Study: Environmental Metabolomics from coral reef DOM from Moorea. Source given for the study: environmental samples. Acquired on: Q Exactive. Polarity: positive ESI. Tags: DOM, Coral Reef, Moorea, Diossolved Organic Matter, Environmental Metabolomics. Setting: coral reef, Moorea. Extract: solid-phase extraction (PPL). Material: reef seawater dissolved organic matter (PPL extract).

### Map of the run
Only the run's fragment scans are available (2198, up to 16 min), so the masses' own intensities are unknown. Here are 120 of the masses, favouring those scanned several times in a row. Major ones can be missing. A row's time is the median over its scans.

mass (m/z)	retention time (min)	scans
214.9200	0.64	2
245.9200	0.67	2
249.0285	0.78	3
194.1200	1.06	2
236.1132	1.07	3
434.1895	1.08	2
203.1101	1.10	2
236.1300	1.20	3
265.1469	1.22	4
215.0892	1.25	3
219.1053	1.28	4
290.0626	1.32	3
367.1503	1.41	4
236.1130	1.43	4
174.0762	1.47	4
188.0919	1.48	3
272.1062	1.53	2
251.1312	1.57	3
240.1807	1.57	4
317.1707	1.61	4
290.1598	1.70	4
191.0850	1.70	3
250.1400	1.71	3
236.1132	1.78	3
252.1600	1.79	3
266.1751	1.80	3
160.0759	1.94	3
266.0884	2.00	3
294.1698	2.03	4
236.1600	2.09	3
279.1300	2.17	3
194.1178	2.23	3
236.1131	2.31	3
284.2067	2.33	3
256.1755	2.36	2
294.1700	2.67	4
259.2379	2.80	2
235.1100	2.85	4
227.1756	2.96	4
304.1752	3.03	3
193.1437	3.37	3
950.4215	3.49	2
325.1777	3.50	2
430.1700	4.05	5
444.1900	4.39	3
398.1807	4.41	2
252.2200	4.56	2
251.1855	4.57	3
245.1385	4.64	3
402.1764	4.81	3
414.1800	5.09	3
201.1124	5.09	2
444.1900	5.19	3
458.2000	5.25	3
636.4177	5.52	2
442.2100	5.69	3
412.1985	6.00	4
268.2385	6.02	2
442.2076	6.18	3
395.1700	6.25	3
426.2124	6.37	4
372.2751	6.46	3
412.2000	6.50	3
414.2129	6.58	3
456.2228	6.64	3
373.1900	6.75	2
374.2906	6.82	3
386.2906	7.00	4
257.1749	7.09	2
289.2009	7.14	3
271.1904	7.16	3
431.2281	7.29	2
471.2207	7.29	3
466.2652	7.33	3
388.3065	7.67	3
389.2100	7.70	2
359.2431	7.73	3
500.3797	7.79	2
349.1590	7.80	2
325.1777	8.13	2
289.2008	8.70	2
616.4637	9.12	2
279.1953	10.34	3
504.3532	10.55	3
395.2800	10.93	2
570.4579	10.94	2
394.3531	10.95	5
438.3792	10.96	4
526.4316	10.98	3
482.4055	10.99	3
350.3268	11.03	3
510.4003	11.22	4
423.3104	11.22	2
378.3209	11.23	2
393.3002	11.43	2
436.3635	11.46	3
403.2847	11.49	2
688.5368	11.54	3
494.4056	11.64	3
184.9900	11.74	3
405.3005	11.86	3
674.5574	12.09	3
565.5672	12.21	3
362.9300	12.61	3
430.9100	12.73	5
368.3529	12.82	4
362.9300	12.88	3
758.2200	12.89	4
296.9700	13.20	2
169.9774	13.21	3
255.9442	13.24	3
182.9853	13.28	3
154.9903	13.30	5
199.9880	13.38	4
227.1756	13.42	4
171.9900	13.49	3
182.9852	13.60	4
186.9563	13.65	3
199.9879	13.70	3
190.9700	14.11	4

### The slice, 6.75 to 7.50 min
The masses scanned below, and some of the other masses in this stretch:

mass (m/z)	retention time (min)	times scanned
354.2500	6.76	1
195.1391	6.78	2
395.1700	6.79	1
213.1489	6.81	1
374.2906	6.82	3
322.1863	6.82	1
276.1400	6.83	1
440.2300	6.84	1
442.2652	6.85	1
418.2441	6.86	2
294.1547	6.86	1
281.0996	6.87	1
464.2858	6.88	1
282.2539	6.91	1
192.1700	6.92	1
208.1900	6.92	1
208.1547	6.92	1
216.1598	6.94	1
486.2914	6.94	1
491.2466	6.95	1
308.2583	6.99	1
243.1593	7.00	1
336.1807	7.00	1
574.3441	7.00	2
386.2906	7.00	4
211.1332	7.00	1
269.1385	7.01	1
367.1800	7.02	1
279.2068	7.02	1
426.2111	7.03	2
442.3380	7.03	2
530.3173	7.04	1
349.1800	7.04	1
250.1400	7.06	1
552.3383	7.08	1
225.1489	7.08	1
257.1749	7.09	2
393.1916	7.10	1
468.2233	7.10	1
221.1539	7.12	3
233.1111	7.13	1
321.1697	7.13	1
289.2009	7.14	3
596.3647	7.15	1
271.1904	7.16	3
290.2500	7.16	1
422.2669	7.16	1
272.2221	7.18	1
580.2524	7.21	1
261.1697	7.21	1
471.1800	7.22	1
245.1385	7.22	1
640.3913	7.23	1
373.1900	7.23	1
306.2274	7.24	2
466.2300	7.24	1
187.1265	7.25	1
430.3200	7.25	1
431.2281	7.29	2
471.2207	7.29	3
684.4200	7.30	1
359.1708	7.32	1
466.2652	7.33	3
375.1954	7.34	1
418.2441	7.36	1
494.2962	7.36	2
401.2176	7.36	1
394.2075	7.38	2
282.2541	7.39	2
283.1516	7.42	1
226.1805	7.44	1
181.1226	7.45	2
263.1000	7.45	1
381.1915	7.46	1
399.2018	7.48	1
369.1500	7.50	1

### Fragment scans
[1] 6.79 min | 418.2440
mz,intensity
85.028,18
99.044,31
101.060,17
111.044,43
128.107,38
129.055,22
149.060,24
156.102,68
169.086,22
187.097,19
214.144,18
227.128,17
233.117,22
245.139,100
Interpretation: Assigned ions: 245.139 C12H21O5+, 156.102 C8H14NO2+, 111.044 C6H7O2+. Ion C20H36NO8+, likely [M+H]+ of C20H35NO8; structure open.

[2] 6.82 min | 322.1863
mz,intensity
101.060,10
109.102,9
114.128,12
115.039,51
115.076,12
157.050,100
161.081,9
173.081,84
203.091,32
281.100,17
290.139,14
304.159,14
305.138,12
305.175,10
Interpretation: Ion C14H28NO7+, likely [M+NH4]+ of C14H24O7; structure open. A better scan would help confirm this.

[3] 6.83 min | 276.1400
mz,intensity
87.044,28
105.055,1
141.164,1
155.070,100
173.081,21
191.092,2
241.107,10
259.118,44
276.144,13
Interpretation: Unassigned.

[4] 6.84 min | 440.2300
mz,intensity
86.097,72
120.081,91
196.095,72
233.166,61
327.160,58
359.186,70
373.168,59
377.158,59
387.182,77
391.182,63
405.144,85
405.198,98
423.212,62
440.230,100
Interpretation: Best ion formula, uncertain: C22H34NO8+. A better scan would help confirm this.

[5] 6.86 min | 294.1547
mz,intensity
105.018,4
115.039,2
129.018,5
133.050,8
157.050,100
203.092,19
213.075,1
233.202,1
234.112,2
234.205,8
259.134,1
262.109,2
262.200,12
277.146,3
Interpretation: Fragment formulas: 203.092 C9H15O5+, 157.050 C7H9O4+, 133.050 C5H9O4+. Likely Triethyl citrate, CCOC(=O)CC(O)(CC(=O)OCC)C(=O)OCC (C12H20O7, [M+NH4]+). Class: Carboxylic acids and derivatives.
Ranked candidates for C12H20O7 [M+NH4]+: 0.87 Triethyl citrate, CCOC(=O)CC(O)(CC(=O)OCC)C(=O)OCC; 0.13 something else

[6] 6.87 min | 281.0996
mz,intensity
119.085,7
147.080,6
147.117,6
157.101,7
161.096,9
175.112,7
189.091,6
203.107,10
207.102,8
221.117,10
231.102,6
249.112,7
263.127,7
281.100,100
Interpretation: Ion C12H18NaO6+, likely [M+Na]+ of C12H18O6; structure open. A better scan would help confirm this.

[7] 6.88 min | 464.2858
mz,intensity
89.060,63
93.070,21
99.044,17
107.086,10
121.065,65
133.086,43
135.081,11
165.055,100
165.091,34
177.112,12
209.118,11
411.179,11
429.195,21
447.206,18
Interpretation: Peaks explained: 165.091 C10H13O2+, 165.055 C9H9O3+, 133.086 C6H13O3+, 121.065 C8H9O+, 93.070 C7H9+, 89.060 C4H9O2+. Ion C22H42NO9+, likely [M+NH4]+ of C22H38O9; structure open.

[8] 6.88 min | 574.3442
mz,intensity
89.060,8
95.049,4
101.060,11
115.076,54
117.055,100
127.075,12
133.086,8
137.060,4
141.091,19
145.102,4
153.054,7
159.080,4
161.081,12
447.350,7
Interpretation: Peaks explained: 161.081 C7H13O4+, 141.091 C8H13O2+, 117.055 C5H9O3+, 115.076 C6H11O2+. Ion C25H52NO13+, likely [M+NH4]+ of C25H48O13; structure open.
Ranked candidates: 0.42 C=COCCOCCOCCOCCOCCOCCOCCOCCOCCOCCOCC(=O)OC as [M+NH4]+; 0.08 CCCC(=O)OCCOCCOCCOCCOCCOCCOCCOCCOCCOCC(=O)OC as [M+NH4]+; 0.08 C=COCCOCCOCCOCCOCCOCCOCCOCCOCCOCCOCCC(=O)O as [M+NH4]+; 0.04 COC(=O)COCCOCCOCCOCCOCCOCCOCCOCCOCC(=O)OC(C)(C)C as [M+NH4]+; 0.04 COC(=O)COCCOCCOCCOCCOCCOCCOCCOCCOCCOCCOCCN as [M+H]+; 0.34 something else

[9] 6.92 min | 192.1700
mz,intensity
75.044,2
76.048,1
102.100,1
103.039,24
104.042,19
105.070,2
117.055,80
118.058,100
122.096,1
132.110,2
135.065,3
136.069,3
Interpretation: Unknown.

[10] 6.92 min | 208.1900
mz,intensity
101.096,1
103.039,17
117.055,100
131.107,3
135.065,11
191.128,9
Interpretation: Best ion formula, uncertain: C10H26NO3+. A better scan would help confirm this. Some main peaks are unassigned, so the spectrum may be mixed.

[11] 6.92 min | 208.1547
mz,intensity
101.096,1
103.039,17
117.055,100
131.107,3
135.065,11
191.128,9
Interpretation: Fragments: 135.065 C5H11O4+, 103.039 C4H7O3+. Ion C9H22NO4+, likely [M+NH4]+ of C9H18O4; structure open. Some main peaks are unassigned, so the spectrum may be mixed.

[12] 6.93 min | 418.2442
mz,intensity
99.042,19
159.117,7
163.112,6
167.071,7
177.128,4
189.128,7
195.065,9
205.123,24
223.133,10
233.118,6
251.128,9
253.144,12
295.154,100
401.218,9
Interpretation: Peaks explained: 401.218 C20H33O8+, 253.144 C14H21O4+, 223.133 C13H19O3+, 205.123 C13H17O2+, 195.065 C10H11O4+, 167.071 C9H11O3+. Composition C20H36NO8+; not identified further. Some main peaks are unassigned, so the spectrum may be mixed.

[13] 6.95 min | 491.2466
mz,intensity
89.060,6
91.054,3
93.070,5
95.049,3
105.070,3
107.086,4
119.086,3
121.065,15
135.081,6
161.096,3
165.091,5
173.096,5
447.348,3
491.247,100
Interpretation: Ion C21H40NaO11+, likely [M+Na]+ of C21H40O11; structure open. Another ion of the same compound would help confirm this.

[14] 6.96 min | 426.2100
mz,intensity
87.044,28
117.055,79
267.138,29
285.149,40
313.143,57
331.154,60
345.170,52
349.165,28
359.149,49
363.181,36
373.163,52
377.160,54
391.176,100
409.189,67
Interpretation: Small ions: 117.055 C5H9O3+, 87.044 C4H7O2+.

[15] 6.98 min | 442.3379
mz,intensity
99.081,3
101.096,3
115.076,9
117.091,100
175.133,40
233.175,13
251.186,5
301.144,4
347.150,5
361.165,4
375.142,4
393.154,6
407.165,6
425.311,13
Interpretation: Assigned product ions: 425.311 C21H45O8+, 251.186 C12H27O5+, 233.175 C12H25O4+, 175.133 C9H19O3+, 117.091 C6H13O2+, 115.076 C6H11O2+. Likely PPG (7), CC(O)COC(C)COC(C)COC(C)COC(C)COC(C)COC(C)CO (C21H44O8, [M+NH4]+).
Ranked candidates for C21H44O8 [M+NH4]+: 0.73 PPG (7), CC(O)COC(C)COC(C)COC(C)COC(C)COC(C)COC(C)CO; 0.04 CC(O)COCC(C)OCC(C)OCC(C)OCC(C)OCC(C)OCC(C)O; 0.23 something else

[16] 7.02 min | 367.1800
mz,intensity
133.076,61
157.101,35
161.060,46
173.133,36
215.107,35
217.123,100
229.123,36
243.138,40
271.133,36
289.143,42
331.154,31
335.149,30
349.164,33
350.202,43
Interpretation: Ranked ion formulas (unconfirmed): C17H27N4O3S+, score 0.10. Small ions: 173.133 C13H17+, 157.101 C12H13+, 133.076 C8H9N2+.

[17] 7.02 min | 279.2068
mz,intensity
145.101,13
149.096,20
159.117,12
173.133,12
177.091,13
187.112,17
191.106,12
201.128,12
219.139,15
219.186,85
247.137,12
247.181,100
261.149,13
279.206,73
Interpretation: Best ion formula, uncertain: C16H27N2O2+. A better scan would help confirm this.

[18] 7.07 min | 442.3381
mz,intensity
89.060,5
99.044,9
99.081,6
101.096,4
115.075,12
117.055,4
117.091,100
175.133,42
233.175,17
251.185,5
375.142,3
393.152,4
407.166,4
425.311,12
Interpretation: Peaks explained: 425.311 C21H45O8+, 233.175 C12H25O4+, 175.133 C9H19O3+, 117.091 C6H13O2+, 115.075 C6H11O2+, 99.044 C5H7O2+. Likely PPG (7), CC(O)COC(C)COC(C)COC(C)COC(C)COC(C)COC(C)CO (C21H44O8, [M+NH4]+).
Ranked candidates for C21H44O8 [M+NH4]+: 0.73 PPG (7), CC(O)COC(C)COC(C)COC(C)COC(C)COC(C)COC(C)CO; 0.04 CC(O)COCC(C)OCC(C)OCC(C)OCC(C)OCC(C)OCC(C)O; 0.23 something else

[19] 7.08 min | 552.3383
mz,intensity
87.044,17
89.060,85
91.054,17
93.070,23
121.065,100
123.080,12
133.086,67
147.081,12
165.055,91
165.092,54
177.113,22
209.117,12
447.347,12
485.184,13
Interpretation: Likely OCCOCCOCCOCCOCCOCCOCCOCCOCCOCCOc1ccccc1 (C26H46O11, [M+NH4]+).
Ranked candidates for C26H46O11 [M+NH4]+: 0.70 OCCOCCOCCOCCOCCOCCOCCOCCOCCOCCOc1ccccc1; 0.30 something else

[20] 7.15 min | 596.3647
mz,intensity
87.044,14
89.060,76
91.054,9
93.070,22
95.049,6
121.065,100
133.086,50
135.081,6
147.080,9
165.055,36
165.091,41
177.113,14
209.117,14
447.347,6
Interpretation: Assigned product ions: 133.086 C6H13O3+, 121.065 C8H9O+, 89.060 C4H9O2+. Likely OCCOCCOCCOCCOCCOCCOCCOCCOCCOCCOCCOc1ccccc1 (C28H50O12, [M+NH4]+). Class: Phenol ethers.
Ranked candidates for C28H50O12 [M+NH4]+: 0.76 OCCOCCOCCOCCOCCOCCOCCOCCOCCOCCOCCOc1ccccc1; 0.24 something else

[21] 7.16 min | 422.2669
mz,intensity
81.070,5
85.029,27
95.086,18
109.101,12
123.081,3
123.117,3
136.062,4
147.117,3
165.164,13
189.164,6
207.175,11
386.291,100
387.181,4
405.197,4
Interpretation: Precursor loses HCl to 386.291. Small ions: 165.164 C12H21+, 109.101 C8H13+, 95.086 C7H11+, 85.029 C4H5O2+.

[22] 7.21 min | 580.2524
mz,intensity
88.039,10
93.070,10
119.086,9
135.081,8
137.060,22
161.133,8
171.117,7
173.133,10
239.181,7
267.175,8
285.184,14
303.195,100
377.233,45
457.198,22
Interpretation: Peaks explained: 377.233 C22H33O5+, 303.195 C19H27O3+. Best ion formula, uncertain: C25H43NO12P+.

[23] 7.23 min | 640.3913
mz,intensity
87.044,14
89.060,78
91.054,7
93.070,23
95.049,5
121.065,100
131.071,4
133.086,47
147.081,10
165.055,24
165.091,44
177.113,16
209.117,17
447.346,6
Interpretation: Fragment formulas: 121.065 C8H9O+, 89.060 C4H9O2+. Likely OCCOCCOCCOCCOCCOCCOCCOCCOCCOCCOCCOCCOc1ccccc1 (C30H54O13, [M+NH4]+).
Ranked candidates for C30H54O13 [M+NH4]+: 0.74 OCCOCCOCCOCCOCCOCCOCCOCCOCCOCCOCCOCCOc1ccccc1; 0.26 something else

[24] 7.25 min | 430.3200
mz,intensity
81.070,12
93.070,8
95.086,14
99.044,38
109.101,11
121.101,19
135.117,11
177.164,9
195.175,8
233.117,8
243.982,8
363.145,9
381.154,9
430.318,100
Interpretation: Small ions: 121.101 C9H13+, 109.101 C8H13+, 99.044 C5H7O2+, 95.086 C7H11+, 81.070 C6H9+.

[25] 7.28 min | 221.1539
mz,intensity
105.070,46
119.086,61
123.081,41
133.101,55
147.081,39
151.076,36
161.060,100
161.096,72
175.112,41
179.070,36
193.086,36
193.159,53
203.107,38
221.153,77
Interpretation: Fragment formulas: 161.096 C11H13O+, 133.101 C10H13+, 119.086 C9H11+. Composition C14H21O2+; not identified further.

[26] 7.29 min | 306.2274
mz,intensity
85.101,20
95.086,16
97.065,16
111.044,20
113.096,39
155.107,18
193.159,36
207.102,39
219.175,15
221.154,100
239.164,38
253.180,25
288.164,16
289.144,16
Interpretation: Assigned ions: 253.180 C15H25O3+, 239.164 C14H23O3+, 221.154 C14H21O2+, 193.159 C13H21O+, 113.096 C7H13O+, 111.044 C6H7O2+. Ion C15H32NO5+, likely [M+NH4]+ of C15H28O5; structure open.

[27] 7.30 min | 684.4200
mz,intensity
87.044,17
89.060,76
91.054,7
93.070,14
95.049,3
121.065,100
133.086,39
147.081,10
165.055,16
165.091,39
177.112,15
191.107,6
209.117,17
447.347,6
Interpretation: [M+NH4]+ of C32H58O14; best candidate, uncertain: OCCOCCOCCOCCOCCOCCOCCOCCOCCOCCOCCOCCOCCOc1ccccc1.
Ranked candidates for C32H58O14 [M+NH4]+: 0.60 OCCOCCOCCOCCOCCOCCOCCOCCOCCOCCOCCOCCOCCOc1ccccc1; 0.40 something else

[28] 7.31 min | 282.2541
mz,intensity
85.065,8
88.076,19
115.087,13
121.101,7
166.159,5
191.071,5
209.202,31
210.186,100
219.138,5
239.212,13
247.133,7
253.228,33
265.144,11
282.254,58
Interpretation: Ranked ion formulas (unconfirmed): C16H32N3O+, score 0.44. Small ions: 121.101 C9H13+, 115.087 C5H11N2O+, 88.076 C4H10NO+, 85.065 C5H9O+.

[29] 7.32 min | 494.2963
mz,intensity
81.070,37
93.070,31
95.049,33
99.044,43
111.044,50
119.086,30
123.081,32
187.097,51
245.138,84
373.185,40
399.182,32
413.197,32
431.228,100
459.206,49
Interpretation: Ranked ion formulas (unconfirmed): C23H44NO10+, score 0.52. If C23H44NO10+: fragments: 431.228 C21H35O9+, 245.138 C12H21O5+.

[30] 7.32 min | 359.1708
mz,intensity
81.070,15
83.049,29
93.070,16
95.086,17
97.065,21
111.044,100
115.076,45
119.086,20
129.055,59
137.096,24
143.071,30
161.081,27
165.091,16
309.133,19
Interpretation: Assigned ions: 129.055 C6H9O3+, 111.044 C6H7O2+. Ion C17H27O8+, likely [M+H]+ of C17H26O8; structure open.

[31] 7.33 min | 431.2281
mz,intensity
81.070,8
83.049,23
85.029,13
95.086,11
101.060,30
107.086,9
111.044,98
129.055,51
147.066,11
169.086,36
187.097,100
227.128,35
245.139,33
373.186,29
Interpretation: Assigned product ions: 187.097 C9H15O4+, 169.086 C9H13O3+, 129.055 C6H9O3+, 111.044 C6H7O2+. Ion C21H35O9+, likely [M+H]+ of C21H34O9; structure open.

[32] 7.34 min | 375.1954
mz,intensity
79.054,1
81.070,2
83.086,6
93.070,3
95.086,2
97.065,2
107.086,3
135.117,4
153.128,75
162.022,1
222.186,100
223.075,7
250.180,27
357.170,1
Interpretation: Ranked ion formulas (unconfirmed): C17H31N2O5S+, score 0.64. If right, neutral C17H30N2O5S, [M+H]+. If C17H31N2O5S+: assigned product ions: 250.180 C15H24NO2+, 223.075 C7H15N2O4S+, 222.186 C14H24NO+, 153.128 C10H17O+.

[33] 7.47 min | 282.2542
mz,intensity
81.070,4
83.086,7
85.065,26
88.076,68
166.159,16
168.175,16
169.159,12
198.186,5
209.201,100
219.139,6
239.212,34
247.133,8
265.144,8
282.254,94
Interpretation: Ranked ion formulas (unconfirmed): C16H32N3O+, score 0.53. If right, neutral C16H31N3O, [M+H]+. Small ions: 169.159 C11H21O+, 168.175 C11H22N+, 166.159 C11H20N+, 88.076 C4H10NO+, 85.065 C5H9O+.

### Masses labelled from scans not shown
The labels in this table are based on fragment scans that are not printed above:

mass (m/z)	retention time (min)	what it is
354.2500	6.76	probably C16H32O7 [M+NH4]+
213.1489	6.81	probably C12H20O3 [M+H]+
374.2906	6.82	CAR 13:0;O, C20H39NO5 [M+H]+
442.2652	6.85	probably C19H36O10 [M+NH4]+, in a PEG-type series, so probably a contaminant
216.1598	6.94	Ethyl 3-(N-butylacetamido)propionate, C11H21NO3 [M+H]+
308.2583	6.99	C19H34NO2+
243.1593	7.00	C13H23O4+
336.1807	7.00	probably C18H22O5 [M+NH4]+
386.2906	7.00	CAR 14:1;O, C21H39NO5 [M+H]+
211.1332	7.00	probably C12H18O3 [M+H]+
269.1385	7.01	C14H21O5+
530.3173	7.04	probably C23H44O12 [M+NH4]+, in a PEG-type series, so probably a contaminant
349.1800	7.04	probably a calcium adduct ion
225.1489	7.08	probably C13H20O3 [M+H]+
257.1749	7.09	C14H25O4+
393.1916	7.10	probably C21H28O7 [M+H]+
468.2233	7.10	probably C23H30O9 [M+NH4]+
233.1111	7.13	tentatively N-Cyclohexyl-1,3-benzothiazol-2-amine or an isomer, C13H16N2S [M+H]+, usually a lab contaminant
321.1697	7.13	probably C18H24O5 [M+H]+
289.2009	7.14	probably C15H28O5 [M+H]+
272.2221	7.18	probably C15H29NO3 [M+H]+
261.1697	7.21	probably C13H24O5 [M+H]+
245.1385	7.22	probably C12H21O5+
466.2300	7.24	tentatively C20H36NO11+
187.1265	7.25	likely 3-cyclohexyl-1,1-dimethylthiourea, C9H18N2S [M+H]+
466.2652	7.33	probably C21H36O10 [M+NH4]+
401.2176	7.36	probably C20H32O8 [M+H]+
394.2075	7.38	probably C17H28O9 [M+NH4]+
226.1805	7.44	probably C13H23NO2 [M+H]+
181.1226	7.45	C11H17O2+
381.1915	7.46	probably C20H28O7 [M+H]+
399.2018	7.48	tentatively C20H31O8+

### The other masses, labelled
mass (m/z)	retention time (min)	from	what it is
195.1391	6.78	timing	probably [M+H-H2O]+ of the molecule that gives 213.1489 (C12H20O3)
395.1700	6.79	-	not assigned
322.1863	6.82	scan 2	probably C14H24O7 [M+NH4]+
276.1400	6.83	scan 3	not assigned
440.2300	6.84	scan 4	tentatively C22H34NO8+
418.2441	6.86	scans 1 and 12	probably C20H35NO8 [M+H]+
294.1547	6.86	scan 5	likely Triethyl citrate, C12H20O7 [M+NH4]+, usually a lab contaminant
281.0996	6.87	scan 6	probably C12H18O6 [M+Na]+
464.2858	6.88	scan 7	probably C22H38O9 [M+NH4]+, in a PEG-type series, so probably a contaminant
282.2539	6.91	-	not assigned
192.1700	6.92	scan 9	not assigned
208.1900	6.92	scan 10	tentatively C10H26NO3+ (the spectrum may be mixed)
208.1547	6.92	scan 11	probably C9H18O4 [M+NH4]+ (the spectrum may be mixed)
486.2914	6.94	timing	probably [M+NH4]+ of the molecule that gives 491.2466 (C21H40O11)
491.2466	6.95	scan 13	probably C21H40O11 [M+Na]+
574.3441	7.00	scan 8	probably C25H48O13 [M+NH4]+, in a PEG-type series, so probably a contaminant
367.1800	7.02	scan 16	not assigned
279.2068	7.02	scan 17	tentatively C16H27N2O2+
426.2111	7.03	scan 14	not assigned
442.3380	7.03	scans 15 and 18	likely PPG (7), C21H44O8 [M+NH4]+, usually a lab contaminant
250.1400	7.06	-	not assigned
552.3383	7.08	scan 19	likely OCCOCCOCCOCCOCCOCCOCCOCCOCCOCCOc1ccccc1, C26H46O11 [M+NH4]+, usually a lab contaminant
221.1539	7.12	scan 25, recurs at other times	C14H21O2+ (perhaps background, or a peak's tail)
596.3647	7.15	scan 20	likely OCCOCCOCCOCCOCCOCCOCCOCCOCCOCCOCCOc1ccccc1, C28H50O12 [M+NH4]+, usually a lab contaminant
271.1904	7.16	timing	probably [M+H-H2O]+ of the molecule that gives 306.2274 (C15H28O5)
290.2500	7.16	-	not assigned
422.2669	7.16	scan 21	not assigned
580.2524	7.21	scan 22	tentatively C25H43NO12P+
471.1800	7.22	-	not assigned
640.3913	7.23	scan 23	likely OCCOCCOCCOCCOCCOCCOCCOCCOCCOCCOCCOCCOc1ccccc1, C30H54O13 [M+NH4]+, usually a lab contaminant
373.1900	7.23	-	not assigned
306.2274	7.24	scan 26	probably C15H28O5 [M+NH4]+
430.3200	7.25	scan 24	not assigned
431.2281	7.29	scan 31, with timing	probably [M+H-H2O]+ of the molecule that gives 466.2652 (C21H36O10)
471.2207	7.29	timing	probably [M+Na]+ of the molecule that gives 466.2652 (C21H36O10)
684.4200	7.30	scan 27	tentatively OCCOCCOCCOCCOCCOCCOCCOCCOCCOCCOCCOCCOCCOc1ccccc1, C32H58O14 [M+NH4]+, usually a lab contaminant
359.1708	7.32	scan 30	probably C17H26O8 [M+H]+
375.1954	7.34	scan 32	not assigned
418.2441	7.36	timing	probably [M+NH4]+ of the molecule that gives 401.2176 (C20H32O8)
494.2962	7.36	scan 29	not assigned
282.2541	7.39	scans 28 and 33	not assigned
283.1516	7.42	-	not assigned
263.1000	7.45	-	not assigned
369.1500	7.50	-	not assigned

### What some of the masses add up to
- At 6.81 min, 2 masses probably come from one molecule, C12H20O3: 213.1489 [M+H]+ and 195.1391 [M+H-H2O]+.
- At 6.95 min, 2 masses probably come from one molecule, C21H40O11: 491.2466 [M+Na]+ and 486.2914 [M+NH4]+.
- At 7.24 min, 2 masses probably come from one molecule, C15H28O5: 306.2274 [M+NH4]+ and 271.1904 [M+H-H2O]+.
- At 7.33 min, 3 masses probably come from one molecule, C21H36O10: 466.2652 [M+NH4]+, 471.2207 [M+Na]+ and 431.2281 [M+H-H2O]+.
- At 7.36 min, 2 masses probably come from one molecule, C20H32O8: 401.2176 [M+H]+ and 418.2441 [M+NH4]+.